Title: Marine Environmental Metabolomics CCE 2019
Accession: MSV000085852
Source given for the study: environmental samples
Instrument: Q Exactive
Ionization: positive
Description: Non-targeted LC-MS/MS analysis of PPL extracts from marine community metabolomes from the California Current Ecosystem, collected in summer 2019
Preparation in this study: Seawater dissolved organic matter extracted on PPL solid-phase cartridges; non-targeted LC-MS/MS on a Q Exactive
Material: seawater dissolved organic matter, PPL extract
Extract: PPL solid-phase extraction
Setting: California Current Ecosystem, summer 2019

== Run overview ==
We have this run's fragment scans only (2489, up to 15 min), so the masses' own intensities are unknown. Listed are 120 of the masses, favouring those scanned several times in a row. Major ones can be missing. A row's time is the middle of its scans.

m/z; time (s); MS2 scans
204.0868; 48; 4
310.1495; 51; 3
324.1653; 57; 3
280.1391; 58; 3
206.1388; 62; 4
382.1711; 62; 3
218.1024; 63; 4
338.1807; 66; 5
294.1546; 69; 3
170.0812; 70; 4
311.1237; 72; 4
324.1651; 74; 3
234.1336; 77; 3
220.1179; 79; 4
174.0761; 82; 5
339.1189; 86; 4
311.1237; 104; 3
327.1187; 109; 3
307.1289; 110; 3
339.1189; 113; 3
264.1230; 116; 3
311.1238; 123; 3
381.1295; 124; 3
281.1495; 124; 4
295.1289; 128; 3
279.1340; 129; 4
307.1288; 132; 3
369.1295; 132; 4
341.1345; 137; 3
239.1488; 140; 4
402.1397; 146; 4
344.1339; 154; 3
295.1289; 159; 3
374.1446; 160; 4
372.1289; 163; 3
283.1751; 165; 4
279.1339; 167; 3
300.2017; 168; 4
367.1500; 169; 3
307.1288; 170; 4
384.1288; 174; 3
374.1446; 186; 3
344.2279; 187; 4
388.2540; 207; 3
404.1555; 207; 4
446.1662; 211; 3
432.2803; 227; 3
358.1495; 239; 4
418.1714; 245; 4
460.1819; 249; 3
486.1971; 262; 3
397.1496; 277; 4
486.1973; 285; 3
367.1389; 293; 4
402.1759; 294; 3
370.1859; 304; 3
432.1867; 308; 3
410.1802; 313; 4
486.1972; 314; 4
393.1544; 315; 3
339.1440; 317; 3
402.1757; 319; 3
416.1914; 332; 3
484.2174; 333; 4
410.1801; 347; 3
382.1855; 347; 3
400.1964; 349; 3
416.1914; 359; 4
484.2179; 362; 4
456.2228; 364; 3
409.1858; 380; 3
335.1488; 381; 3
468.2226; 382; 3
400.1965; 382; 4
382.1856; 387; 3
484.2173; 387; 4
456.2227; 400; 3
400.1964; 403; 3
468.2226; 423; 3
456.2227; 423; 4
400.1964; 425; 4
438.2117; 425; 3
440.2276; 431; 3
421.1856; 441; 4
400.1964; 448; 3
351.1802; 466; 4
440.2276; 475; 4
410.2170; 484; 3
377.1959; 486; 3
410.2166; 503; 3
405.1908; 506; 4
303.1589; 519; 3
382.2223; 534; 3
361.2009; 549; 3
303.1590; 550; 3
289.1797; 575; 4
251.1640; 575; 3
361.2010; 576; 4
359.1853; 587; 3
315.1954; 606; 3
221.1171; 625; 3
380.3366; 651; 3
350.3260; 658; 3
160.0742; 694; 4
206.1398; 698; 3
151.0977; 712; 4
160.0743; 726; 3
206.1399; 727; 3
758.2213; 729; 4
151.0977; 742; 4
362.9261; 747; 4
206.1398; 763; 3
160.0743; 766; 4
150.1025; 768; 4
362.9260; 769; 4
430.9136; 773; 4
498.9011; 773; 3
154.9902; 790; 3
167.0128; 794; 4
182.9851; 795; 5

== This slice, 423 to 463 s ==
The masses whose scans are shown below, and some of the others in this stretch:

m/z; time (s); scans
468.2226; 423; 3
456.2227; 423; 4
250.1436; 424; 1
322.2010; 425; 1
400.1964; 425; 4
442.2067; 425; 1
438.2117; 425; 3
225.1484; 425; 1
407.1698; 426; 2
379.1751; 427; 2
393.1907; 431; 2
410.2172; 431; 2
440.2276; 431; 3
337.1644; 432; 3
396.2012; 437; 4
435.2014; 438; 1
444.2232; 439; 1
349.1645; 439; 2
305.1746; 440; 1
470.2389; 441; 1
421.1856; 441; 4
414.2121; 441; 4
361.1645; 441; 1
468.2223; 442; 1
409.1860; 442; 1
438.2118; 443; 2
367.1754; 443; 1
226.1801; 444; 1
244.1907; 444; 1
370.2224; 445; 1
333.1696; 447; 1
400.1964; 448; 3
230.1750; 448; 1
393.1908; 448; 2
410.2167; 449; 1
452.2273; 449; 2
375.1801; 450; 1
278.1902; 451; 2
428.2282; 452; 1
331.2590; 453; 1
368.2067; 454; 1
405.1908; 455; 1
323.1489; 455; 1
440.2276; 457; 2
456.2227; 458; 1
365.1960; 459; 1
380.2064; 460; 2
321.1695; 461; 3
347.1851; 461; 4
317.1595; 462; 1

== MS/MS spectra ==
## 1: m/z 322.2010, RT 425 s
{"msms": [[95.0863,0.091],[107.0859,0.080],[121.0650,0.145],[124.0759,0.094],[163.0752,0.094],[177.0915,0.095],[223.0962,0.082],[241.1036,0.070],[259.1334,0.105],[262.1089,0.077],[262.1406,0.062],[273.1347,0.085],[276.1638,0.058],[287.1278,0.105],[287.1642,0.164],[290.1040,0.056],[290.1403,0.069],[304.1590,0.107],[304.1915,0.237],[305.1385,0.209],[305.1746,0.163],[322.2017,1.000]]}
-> Ion formula C18H28NO4+; adduct and structure open.
Peaks:
322.2017 = C18H28NO4+ (precursor)
305.1746 = C18H25O4+
304.1915 = C18H26NO3+
287.1642 = C18H23O3+
259.1334 = C16H19O3+
223.0962 = C12H15O4+
177.0915 = C11H13O2+
163.0752 = C10H11O2+
121.0650 = C8H9O+
107.0859 = C8H11+
95.0863 = C7H11+

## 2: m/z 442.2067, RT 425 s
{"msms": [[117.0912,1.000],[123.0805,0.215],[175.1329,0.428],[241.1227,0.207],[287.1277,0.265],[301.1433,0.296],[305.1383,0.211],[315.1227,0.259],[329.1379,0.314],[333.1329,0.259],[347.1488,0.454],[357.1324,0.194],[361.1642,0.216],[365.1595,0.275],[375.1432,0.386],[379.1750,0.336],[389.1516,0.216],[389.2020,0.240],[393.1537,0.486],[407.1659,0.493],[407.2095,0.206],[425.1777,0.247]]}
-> Ion C21H32NO9+, likely [M+NH4]+ of C21H28O9; structure open.
Peaks:
379.1750 = C20H27O7+
365.1595 = C19H25O7+
347.1488 = C19H23O6+
315.1227 = C18H19O5+
305.1383 = C17H21O5+
301.1433 = C18H21O4+
241.1227 = C16H17O2+
175.1329 = C9H19O3+
123.0805 = C8H11O+
117.0912 = C6H13O2+

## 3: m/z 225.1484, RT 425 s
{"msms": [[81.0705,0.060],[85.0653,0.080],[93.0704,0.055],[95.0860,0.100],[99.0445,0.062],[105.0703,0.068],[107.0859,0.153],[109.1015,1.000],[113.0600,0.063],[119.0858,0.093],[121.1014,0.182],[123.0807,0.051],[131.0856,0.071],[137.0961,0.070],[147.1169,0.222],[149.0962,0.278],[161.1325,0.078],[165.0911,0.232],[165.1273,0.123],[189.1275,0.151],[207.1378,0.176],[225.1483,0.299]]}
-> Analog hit: 7-methylidene-10-oxo-4-propan-2-ylundec-5-enoic acid | C=C(C=CC(CCC(=O)O)C(C)C)CCC(C)=O | [M+H]+ | delta -28.0313 | -C2H4. Ion C13H21O3+, neutral C13H20O3. The link is tentative.
Peaks:
225.1483 = C13H21O3+ (precursor)
207.1378 = C13H19O2+
189.1275 = C13H17O+
165.1273 = C11H17O+
165.0911 = C10H13O2+
161.1325 = C12H17+
149.0962 = C10H13O+
147.1169 = C11H15+
137.0961 = C9H13O+
131.0856 = C10H11+
123.0807 = C8H11O+
121.1014 = C9H13+
119.0858 = C9H11+
113.0600 = C6H9O2+
109.1015 = C8H13+
107.0859 = C8H11+
105.0703 = C8H9+
99.0445 = C5H7O2+
95.0860 = C7H11+
93.0704 = C7H9+
85.0653 = C5H9O+
81.0705 = C6H9+

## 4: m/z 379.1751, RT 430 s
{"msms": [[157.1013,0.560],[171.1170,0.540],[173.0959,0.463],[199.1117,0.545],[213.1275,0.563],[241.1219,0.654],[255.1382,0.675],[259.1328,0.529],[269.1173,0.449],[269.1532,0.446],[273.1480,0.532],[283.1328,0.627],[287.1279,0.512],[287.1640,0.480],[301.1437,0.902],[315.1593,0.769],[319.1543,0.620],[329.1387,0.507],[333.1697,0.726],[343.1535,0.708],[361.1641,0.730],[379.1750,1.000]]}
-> Ion C20H27O7+, likely [M+H]+ of C20H26O7; structure open.
Peaks:
379.1750 = C20H27O7+ (precursor)
333.1697 = C19H25O5+
329.1387 = C19H21O5+
319.1543 = C18H23O5+
315.1593 = C19H23O4+
301.1437 = C18H21O4+
287.1640 = C18H23O3+
287.1279 = C17H19O4+
283.1328 = C18H19O3+
269.1173 = C17H17O3+
259.1328 = C16H19O3+
255.1382 = C17H19O2+
213.1275 = C15H17O+
199.1117 = C14H15O+
171.1170 = C13H15+

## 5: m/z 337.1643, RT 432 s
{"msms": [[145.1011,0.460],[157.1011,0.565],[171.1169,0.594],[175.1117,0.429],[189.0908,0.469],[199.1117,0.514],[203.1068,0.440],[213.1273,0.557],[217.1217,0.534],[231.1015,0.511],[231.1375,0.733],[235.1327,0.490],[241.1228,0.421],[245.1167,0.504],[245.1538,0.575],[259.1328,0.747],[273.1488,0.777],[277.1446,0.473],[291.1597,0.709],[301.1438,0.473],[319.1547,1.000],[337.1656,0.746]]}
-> Ion formula C18H25O6+; adduct and structure open.
Peaks:
337.1656 = C18H25O6+ (precursor)
319.1547 = C18H23O5+
301.1438 = C18H21O4+
291.1597 = C17H23O4+
277.1446 = C16H21O4+
273.1488 = C17H21O3+
259.1328 = C16H19O3+
245.1538 = C16H21O2+
241.1228 = C16H17O2+
235.1327 = C14H19O3+
231.1015 = C14H15O3+
213.1273 = C15H17O+
203.1068 = C13H15O2+
199.1117 = C14H15O+
189.0908 = C12H13O2+
175.1117 = C12H15O+
171.1169 = C13H15+
145.1011 = C11H13+

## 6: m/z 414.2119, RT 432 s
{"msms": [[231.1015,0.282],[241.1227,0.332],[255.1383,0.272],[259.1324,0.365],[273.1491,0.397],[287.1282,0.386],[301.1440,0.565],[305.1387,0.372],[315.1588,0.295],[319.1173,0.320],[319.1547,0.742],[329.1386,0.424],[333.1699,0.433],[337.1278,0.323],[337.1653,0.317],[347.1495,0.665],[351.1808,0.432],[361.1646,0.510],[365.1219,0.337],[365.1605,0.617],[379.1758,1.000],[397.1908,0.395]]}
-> Ion C20H32NO8+, likely [M+NH4]+ of C20H28O8; structure open.
Peaks:
379.1758 = C20H27O7+
365.1605 = C19H25O7+
361.1646 = C20H25O6+
351.1808 = C19H27O6+
347.1495 = C19H23O6+
337.1653 = C18H25O6+
333.1699 = C19H25O5+
329.1386 = C19H21O5+
319.1547 = C18H23O5+
305.1387 = C17H21O5+
301.1440 = C18H21O4+
287.1282 = C17H19O4+
273.1491 = C17H21O3+
255.1383 = C17H19O2+

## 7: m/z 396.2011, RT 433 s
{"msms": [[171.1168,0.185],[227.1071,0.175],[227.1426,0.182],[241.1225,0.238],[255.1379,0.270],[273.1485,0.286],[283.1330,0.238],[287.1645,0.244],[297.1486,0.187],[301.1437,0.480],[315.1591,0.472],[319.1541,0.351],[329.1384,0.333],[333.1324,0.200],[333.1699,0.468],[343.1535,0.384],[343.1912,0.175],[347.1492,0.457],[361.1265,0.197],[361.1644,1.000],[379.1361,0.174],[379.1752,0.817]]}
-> Ion C20H30NO7+, likely [M+NH4]+ of C20H26O7; structure open.
Peaks:
379.1752 = C20H27O7+
361.1644 = C20H25O6+
347.1492 = C19H23O6+
333.1699 = C19H25O5+
329.1384 = C19H21O5+
319.1541 = C18H23O5+
315.1591 = C19H23O4+
301.1437 = C18H21O4+
297.1486 = C19H21O3+
287.1645 = C18H23O3+
283.1330 = C18H19O3+
273.1485 = C17H21O3+
255.1379 = C17H19O2+
171.1168 = C13H15+

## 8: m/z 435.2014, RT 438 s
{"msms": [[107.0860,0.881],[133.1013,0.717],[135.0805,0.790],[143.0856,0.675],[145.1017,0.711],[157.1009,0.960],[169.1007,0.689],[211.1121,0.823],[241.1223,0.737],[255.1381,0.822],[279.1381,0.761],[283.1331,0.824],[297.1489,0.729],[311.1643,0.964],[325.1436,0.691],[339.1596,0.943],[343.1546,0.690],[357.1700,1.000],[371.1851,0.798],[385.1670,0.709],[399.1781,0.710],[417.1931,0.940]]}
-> Ion C23H31O8+, likely [M+H]+ of C23H30O8; structure open.
Peaks:
417.1931 = C23H29O7+
371.1851 = C22H27O5+
357.1700 = C21H25O5+
343.1546 = C20H23O5+
339.1596 = C21H23O4+
325.1436 = C20H21O4+
311.1643 = C20H23O3+
297.1489 = C19H21O3+
283.1331 = C18H19O3+
255.1381 = C17H19O2+
241.1223 = C16H17O2+
211.1121 = C15H15O+
169.1007 = C13H13+
145.1017 = C11H13+
143.0856 = C11H11+
135.0805 = C9H11O+
133.1013 = C10H13+
107.0860 = C8H11+

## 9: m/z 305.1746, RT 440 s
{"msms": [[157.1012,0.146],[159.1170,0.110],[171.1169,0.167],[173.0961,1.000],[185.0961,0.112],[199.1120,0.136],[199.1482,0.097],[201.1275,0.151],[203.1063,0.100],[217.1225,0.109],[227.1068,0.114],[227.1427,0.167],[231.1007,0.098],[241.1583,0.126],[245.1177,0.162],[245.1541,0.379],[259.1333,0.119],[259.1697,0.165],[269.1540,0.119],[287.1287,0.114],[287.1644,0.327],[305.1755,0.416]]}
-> Ion formula C18H25O4+; adduct and structure open.
Peaks:
305.1755 = C18H25O4+ (precursor)
287.1644 = C18H23O3+
269.1540 = C18H21O2+
259.1697 = C17H23O2+
259.1333 = C16H19O3+
245.1541 = C16H21O2+
245.1177 = C15H17O3+
227.1427 = C16H19O+
227.1068 = C15H15O2+
217.1225 = C14H17O2+
203.1063 = C13H15O2+
201.1275 = C14H17O+
199.1482 = C15H19+
199.1120 = C14H15O+
185.0961 = C13H13O+
171.1169 = C13H15+
159.1170 = C12H15+

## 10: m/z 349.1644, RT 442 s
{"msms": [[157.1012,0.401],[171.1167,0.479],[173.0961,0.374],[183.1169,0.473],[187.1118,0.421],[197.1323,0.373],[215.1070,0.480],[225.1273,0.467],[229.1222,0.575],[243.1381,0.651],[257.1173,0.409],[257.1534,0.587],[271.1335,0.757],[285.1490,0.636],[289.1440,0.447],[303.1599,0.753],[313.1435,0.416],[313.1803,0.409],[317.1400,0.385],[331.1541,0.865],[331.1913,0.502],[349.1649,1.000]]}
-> Ion formula C19H25O6+; adduct and structure open.
Peaks:
349.1649 = C19H25O6+ (precursor)
331.1541 = C19H23O5+
317.1400 = C18H21O5+
313.1435 = C19H21O4+
303.1599 = C18H23O4+
289.1440 = C17H21O4+
285.1490 = C18H21O3+
271.1335 = C17H19O3+
257.1534 = C17H21O2+
257.1173 = C16H17O3+
243.1381 = C16H19O2+
229.1222 = C15H17O2+
225.1273 = C16H17O+
215.1070 = C14H15O2+
197.1323 = C15H17+
187.1118 = C13H15O+
183.1169 = C14H15+
171.1167 = C13H15+

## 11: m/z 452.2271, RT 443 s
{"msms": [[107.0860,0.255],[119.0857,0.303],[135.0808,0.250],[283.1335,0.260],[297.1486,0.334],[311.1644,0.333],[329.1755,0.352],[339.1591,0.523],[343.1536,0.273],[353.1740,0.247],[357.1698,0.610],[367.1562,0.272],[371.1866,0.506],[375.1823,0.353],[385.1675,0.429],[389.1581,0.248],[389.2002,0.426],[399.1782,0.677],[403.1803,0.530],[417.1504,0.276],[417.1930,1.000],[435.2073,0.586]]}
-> Ion C23H34NO8+, likely [M+NH4]+ of C23H30O8; structure open.
Peaks:
417.1930 = C23H29O7+
375.1823 = C21H27O6+
371.1866 = C22H27O5+
367.1562 = C22H23O5+
357.1698 = C21H25O5+
339.1591 = C21H23O4+
329.1755 = C20H25O4+
311.1644 = C20H23O3+
135.0808 = C9H11O+
119.0857 = C9H11+
107.0860 = C8H11+

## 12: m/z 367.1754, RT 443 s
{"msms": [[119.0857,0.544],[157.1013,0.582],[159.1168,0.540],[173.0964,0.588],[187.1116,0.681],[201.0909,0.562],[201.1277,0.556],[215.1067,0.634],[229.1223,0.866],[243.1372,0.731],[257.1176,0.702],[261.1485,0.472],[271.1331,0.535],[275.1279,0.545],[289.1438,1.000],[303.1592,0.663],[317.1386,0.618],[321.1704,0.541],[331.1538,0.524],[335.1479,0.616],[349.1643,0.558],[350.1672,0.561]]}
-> Ion formula C19H27O7+; adduct and structure open.
Peaks:
331.1538 = C19H23O5+
321.1704 = C18H25O5+
317.1386 = C18H21O5+
303.1592 = C18H23O4+
289.1438 = C17H21O4+
275.1279 = C16H19O4+
271.1331 = C17H19O3+
261.1485 = C16H21O3+
257.1176 = C16H17O3+
229.1223 = C15H17O2+
215.1067 = C14H15O2+
201.1277 = C14H17O+
201.0909 = C13H13O2+
187.1116 = C13H15O+
159.1168 = C12H15+
119.0857 = C9H11+

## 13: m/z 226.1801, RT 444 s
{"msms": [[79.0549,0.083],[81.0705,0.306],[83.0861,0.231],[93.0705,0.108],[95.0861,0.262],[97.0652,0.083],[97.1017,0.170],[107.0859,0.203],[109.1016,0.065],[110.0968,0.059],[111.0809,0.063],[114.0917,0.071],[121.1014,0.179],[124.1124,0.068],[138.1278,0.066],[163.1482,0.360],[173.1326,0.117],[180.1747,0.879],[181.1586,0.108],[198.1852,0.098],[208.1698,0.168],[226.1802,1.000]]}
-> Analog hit: Brassylic acid | O=C(O)CCCCCCCCCCCC(=O)O | [M+H-H2O]+ | delta -0.9840 | +HN -O. That gives C13H24NO2+. Reads as O replaced by NH (such as acid to amide). Treat the relationship as a lead only.
Peaks:
226.1802 = C13H24NO2+ (precursor)
208.1698 = C13H22NO+
181.1586 = C12H21O+
180.1747 = C12H22N+
173.1326 = C13H17+
163.1482 = C12H19+
138.1278 = C9H16N+
124.1124 = C8H14N+
121.1014 = C9H13+
114.0917 = C6H12NO+
111.0809 = C7H11O+
110.0968 = C7H12N+
109.1016 = C8H13+
107.0859 = C8H11+
97.1017 = C7H13+
97.0652 = C6H9O+
95.0861 = C7H11+
93.0705 = C7H9+
83.0861 = C6H11+
81.0705 = C6H9+
79.0549 = C6H7+

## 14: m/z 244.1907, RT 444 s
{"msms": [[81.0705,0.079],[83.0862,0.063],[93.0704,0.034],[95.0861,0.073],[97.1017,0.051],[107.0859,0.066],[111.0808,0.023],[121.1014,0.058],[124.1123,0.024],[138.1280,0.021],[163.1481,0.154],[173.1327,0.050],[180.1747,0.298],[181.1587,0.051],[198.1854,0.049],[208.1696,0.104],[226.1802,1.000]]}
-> Ion C13H26NO3+, likely [M+H]+ of C13H25NO3; structure open. Class: Fatty Acyls.
Possible structures for C13H25NO3 [M+H]+ (probability):
21% 13-amino-13-oxotridecanoic acid, NC(=O)CCCCCCCCCCCC(=O)O (in silico)
79% something else
Peaks:
226.1802 = C13H24NO2+
208.1696 = C13H22NO+
198.1854 = C12H24NO+
181.1587 = C12H21O+
180.1747 = C12H22N+
173.1327 = C13H17+
163.1481 = C12H19+
121.1014 = C9H13+
107.0859 = C8H11+
97.1017 = C7H13+
95.0861 = C7H11+
83.0862 = C6H11+
81.0705 = C6H9+

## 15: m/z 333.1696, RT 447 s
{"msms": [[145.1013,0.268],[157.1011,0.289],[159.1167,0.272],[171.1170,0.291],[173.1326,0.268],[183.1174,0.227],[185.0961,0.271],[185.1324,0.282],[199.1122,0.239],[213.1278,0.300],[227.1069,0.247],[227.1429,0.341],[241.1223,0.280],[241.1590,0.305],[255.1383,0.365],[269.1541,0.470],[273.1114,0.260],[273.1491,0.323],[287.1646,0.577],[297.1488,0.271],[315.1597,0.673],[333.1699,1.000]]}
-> Ion formula C19H25O5+; adduct and structure open.
Peaks:
333.1699 = C19H25O5+ (precursor)
315.1597 = C19H23O4+
297.1488 = C19H21O3+
287.1646 = C18H23O3+
273.1491 = C17H21O3+
269.1541 = C18H21O2+
255.1383 = C17H19O2+
241.1590 = C17H21O+
241.1223 = C16H17O2+
227.1429 = C16H19O+
227.1069 = C15H15O2+
213.1278 = C15H17O+
199.1122 = C14H15O+
185.1324 = C14H17+
185.0961 = C13H13O+
183.1174 = C14H15+
173.1326 = C13H17+
171.1170 = C13H15+
159.1167 = C12H15+
145.1013 = C11H13+

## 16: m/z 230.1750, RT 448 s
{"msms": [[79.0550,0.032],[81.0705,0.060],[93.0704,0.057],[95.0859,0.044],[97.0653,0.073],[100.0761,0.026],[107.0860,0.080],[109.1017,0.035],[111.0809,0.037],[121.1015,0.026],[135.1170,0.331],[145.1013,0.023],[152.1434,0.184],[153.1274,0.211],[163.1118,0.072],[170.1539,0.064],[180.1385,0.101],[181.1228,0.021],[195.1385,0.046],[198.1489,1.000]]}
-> Ion C12H24NO3+, likely [M+H]+ of C12H23NO3; structure open. Class: Fatty Acyls.
Peaks:
198.1489 = C11H20NO2+
195.1385 = C12H19O2+
180.1385 = C11H18NO+
170.1539 = C10H20NO+
163.1118 = C11H15O+
153.1274 = C10H17O+
152.1434 = C10H18N+
135.1170 = C10H15+
107.0860 = C8H11+
97.0653 = C6H9O+
95.0859 = C7H11+
93.0704 = C7H9+
81.0705 = C6H9+

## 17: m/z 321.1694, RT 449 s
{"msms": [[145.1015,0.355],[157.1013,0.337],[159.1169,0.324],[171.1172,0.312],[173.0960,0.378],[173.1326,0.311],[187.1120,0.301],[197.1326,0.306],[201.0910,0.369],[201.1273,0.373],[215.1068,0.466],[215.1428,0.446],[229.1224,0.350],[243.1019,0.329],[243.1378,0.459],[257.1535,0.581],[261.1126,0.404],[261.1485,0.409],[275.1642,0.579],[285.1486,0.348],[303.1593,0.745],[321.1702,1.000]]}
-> Ion C18H25O5+, likely [M+H]+ of C18H24O5; structure open.
Peaks:
321.1702 = C18H25O5+ (precursor)
303.1593 = C18H23O4+
285.1486 = C18H21O3+
275.1642 = C17H23O3+
261.1485 = C16H21O3+
261.1126 = C15H17O4+
257.1535 = C17H21O2+
243.1378 = C16H19O2+
243.1019 = C15H15O3+
229.1224 = C15H17O2+
215.1428 = C15H19O+
215.1068 = C14H15O2+
201.1273 = C14H17O+
201.0910 = C13H13O2+
197.1326 = C15H17+
187.1120 = C13H15O+
173.1326 = C13H17+
171.1172 = C13H15+
159.1169 = C12H15+
145.1015 = C11H13+

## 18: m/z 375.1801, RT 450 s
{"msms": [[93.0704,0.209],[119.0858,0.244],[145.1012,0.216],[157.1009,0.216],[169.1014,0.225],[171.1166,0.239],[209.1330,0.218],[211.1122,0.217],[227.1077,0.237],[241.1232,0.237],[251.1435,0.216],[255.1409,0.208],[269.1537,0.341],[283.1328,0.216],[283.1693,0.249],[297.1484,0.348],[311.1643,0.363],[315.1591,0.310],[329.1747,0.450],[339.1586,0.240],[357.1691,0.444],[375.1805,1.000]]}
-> Ion formula C21H27O6+; adduct and structure open.
Peaks:
375.1805 = C21H27O6+ (precursor)
329.1747 = C20H25O4+
315.1591 = C19H23O4+
311.1643 = C20H23O3+
297.1484 = C19H21O3+
283.1693 = C19H23O2+
283.1328 = C18H19O3+
269.1537 = C18H21O2+
251.1435 = C18H19O+
241.1232 = C16H17O2+
227.1077 = C15H15O2+
211.1122 = C15H15O+
209.1330 = C16H17+
171.1166 = C13H15+
169.1014 = C13H13+
145.1012 = C11H13+
119.0858 = C9H11+
93.0704 = C7H9+

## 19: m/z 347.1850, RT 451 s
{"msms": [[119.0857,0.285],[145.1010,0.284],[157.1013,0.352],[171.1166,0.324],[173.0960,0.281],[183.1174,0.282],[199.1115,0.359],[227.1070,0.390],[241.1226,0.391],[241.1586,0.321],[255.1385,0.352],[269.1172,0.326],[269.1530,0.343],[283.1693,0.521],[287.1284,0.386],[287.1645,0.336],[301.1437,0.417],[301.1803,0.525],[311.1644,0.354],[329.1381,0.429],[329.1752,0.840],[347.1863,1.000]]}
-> Ion formula C20H27O5+; adduct and structure open.
Peaks:
347.1863 = C20H27O5+ (precursor)
329.1752 = C20H25O4+
311.1644 = C20H23O3+
301.1803 = C19H25O3+
301.1437 = C18H21O4+
287.1645 = C18H23O3+
287.1284 = C17H19O4+
283.1693 = C19H23O2+
269.1172 = C17H17O3+
255.1385 = C17H19O2+
241.1586 = C17H21O+
241.1226 = C16H17O2+
227.1070 = C15H15O2+
199.1115 = C14H15O+
183.1174 = C14H15+
171.1166 = C13H15+
145.1010 = C11H13+
119.0857 = C9H11+

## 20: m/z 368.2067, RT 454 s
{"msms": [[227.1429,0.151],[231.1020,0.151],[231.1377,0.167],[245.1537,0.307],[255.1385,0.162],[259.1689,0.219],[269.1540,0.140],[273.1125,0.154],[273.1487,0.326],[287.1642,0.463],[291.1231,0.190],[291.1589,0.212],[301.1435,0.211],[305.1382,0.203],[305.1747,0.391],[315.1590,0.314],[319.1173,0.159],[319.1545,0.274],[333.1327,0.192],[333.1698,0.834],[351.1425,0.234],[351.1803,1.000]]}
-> Ion C19H30NO6+, likely [M+NH4]+ of C19H26O6; structure open.
Peaks:
351.1803 = C19H27O6+
333.1698 = C19H25O5+
319.1545 = C18H23O5+
315.1590 = C19H23O4+
305.1747 = C18H25O4+
305.1382 = C17H21O5+
301.1435 = C18H21O4+
291.1589 = C17H23O4+
291.1231 = C16H19O5+
287.1642 = C18H23O3+
273.1487 = C17H21O3+
273.1125 = C16H17O4+
269.1540 = C18H21O2+
255.1385 = C17H19O2+
245.1537 = C16H21O2+
231.1377 = C15H19O2+
227.1429 = C16H19O+

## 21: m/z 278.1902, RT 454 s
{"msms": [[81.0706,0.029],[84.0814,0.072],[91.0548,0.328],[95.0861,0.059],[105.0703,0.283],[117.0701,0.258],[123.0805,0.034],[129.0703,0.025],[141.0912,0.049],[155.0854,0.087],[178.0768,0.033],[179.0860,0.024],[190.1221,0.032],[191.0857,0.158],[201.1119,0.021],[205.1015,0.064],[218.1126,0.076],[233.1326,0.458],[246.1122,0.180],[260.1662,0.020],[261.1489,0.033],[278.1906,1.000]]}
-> Ion formula C20H24N+; adduct and structure open. Class: Dibenzocycloheptenes.
Peaks:
278.1906 = C20H24N+ (precursor)
233.1326 = C18H17+
205.1015 = C16H13+
191.0857 = C15H11+
179.0860 = C14H11+
155.0854 = C12H11+
129.0703 = C10H9+
117.0701 = C9H9+
105.0703 = C8H9+
95.0861 = C7H11+
91.0548 = C7H7+
84.0814 = C5H10N+
81.0706 = C6H9+

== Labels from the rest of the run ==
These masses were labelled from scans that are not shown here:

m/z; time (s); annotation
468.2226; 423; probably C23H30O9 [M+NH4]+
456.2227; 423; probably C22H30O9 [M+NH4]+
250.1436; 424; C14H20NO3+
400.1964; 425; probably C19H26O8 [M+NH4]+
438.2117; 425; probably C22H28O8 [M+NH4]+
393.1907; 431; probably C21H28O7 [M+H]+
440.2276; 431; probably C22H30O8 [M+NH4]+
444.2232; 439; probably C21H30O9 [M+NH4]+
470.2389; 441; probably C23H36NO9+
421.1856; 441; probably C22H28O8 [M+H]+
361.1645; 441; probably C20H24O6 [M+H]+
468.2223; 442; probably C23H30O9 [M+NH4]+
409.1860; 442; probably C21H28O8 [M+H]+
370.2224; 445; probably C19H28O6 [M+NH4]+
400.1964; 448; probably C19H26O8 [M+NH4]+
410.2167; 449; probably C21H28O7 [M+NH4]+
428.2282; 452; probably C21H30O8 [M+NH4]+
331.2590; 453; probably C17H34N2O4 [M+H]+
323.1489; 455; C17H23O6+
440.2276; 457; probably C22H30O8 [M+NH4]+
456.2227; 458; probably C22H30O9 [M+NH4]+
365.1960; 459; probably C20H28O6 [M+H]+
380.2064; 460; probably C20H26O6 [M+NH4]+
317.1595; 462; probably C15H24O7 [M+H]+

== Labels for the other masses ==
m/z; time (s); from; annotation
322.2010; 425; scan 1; C18H28NO4+
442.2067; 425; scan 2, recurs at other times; probably C21H28O9 [M+NH4]+ (perhaps background, or a peak's tail)
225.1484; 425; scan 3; probably C13H20O3 [M+H]+
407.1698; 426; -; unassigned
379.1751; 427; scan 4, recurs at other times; probably C20H26O7 [M+H]+ (perhaps background, or a peak's tail)
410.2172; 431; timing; probably [M+NH4]+ of the molecule that gives 393.1907 (C21H28O7)
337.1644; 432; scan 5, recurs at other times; C18H25O6+ (perhaps background, or a peak's tail)
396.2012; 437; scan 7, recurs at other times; probably C20H26O7 [M+NH4]+ (perhaps background, or a peak's tail)
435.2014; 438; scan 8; probably C23H30O8 [M+H]+
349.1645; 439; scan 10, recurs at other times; C19H25O6+ (perhaps background, or a peak's tail)
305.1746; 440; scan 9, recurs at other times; C18H25O4+ (perhaps background, or a peak's tail)
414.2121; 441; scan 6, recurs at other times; probably C20H28O8 [M+NH4]+ (perhaps background, or a peak's tail)
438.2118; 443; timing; probably [M+NH4]+ of the molecule that gives 421.1856 (C22H28O8)
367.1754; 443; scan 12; C19H27O7+
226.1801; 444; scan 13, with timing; probably [M+H-H2O]+ of the molecule that gives 244.1907 (C13H25NO3)
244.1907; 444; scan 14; probably C13H25NO3 [M+H]+
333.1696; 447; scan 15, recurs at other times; C19H25O5+ (perhaps background, or a peak's tail)
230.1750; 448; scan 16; probably C12H23NO3 [M+H]+
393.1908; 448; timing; probably [M+H-H2O]+ of the molecule that gives 428.2282 (C21H30O8)
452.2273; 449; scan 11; probably C23H30O8 [M+NH4]+
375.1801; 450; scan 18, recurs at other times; C21H27O6+ (perhaps background, or a peak's tail)
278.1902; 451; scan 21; C20H24N+
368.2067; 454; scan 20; probably C19H26O6 [M+NH4]+
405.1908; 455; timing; probably [M+H-H2O]+ of the molecule that gives 440.2276 (C22H30O8)
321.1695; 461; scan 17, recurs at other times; probably C18H24O5 [M+H]+ (perhaps background, or a peak's tail)
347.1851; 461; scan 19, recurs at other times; C20H27O5+ (perhaps background, or a peak's tail)

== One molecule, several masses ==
- At 431 s, 2 masses probably come from one molecule, C21H28O7: 393.1907 [M+H]+ and 410.2172 [M+NH4]+.
- At 441 s, 2 masses probably come from one molecule, C22H28O8: 421.1856 [M+H]+ and 438.2118 [M+NH4]+.
- At 444 s, 2 masses probably come from one molecule, C13H25NO3: 244.1907 [M+H]+ and 226.1801 [M+H-H2O]+.
- At 452 s, 2 masses probably come from one molecule, C21H30O8: 428.2282 [M+NH4]+ and 393.1908 [M+H-H2O]+.
- At 457 s, 2 masses probably come from one molecule, C22H30O8: 440.2276 [M+NH4]+ and 405.1908 [M+H-H2O]+.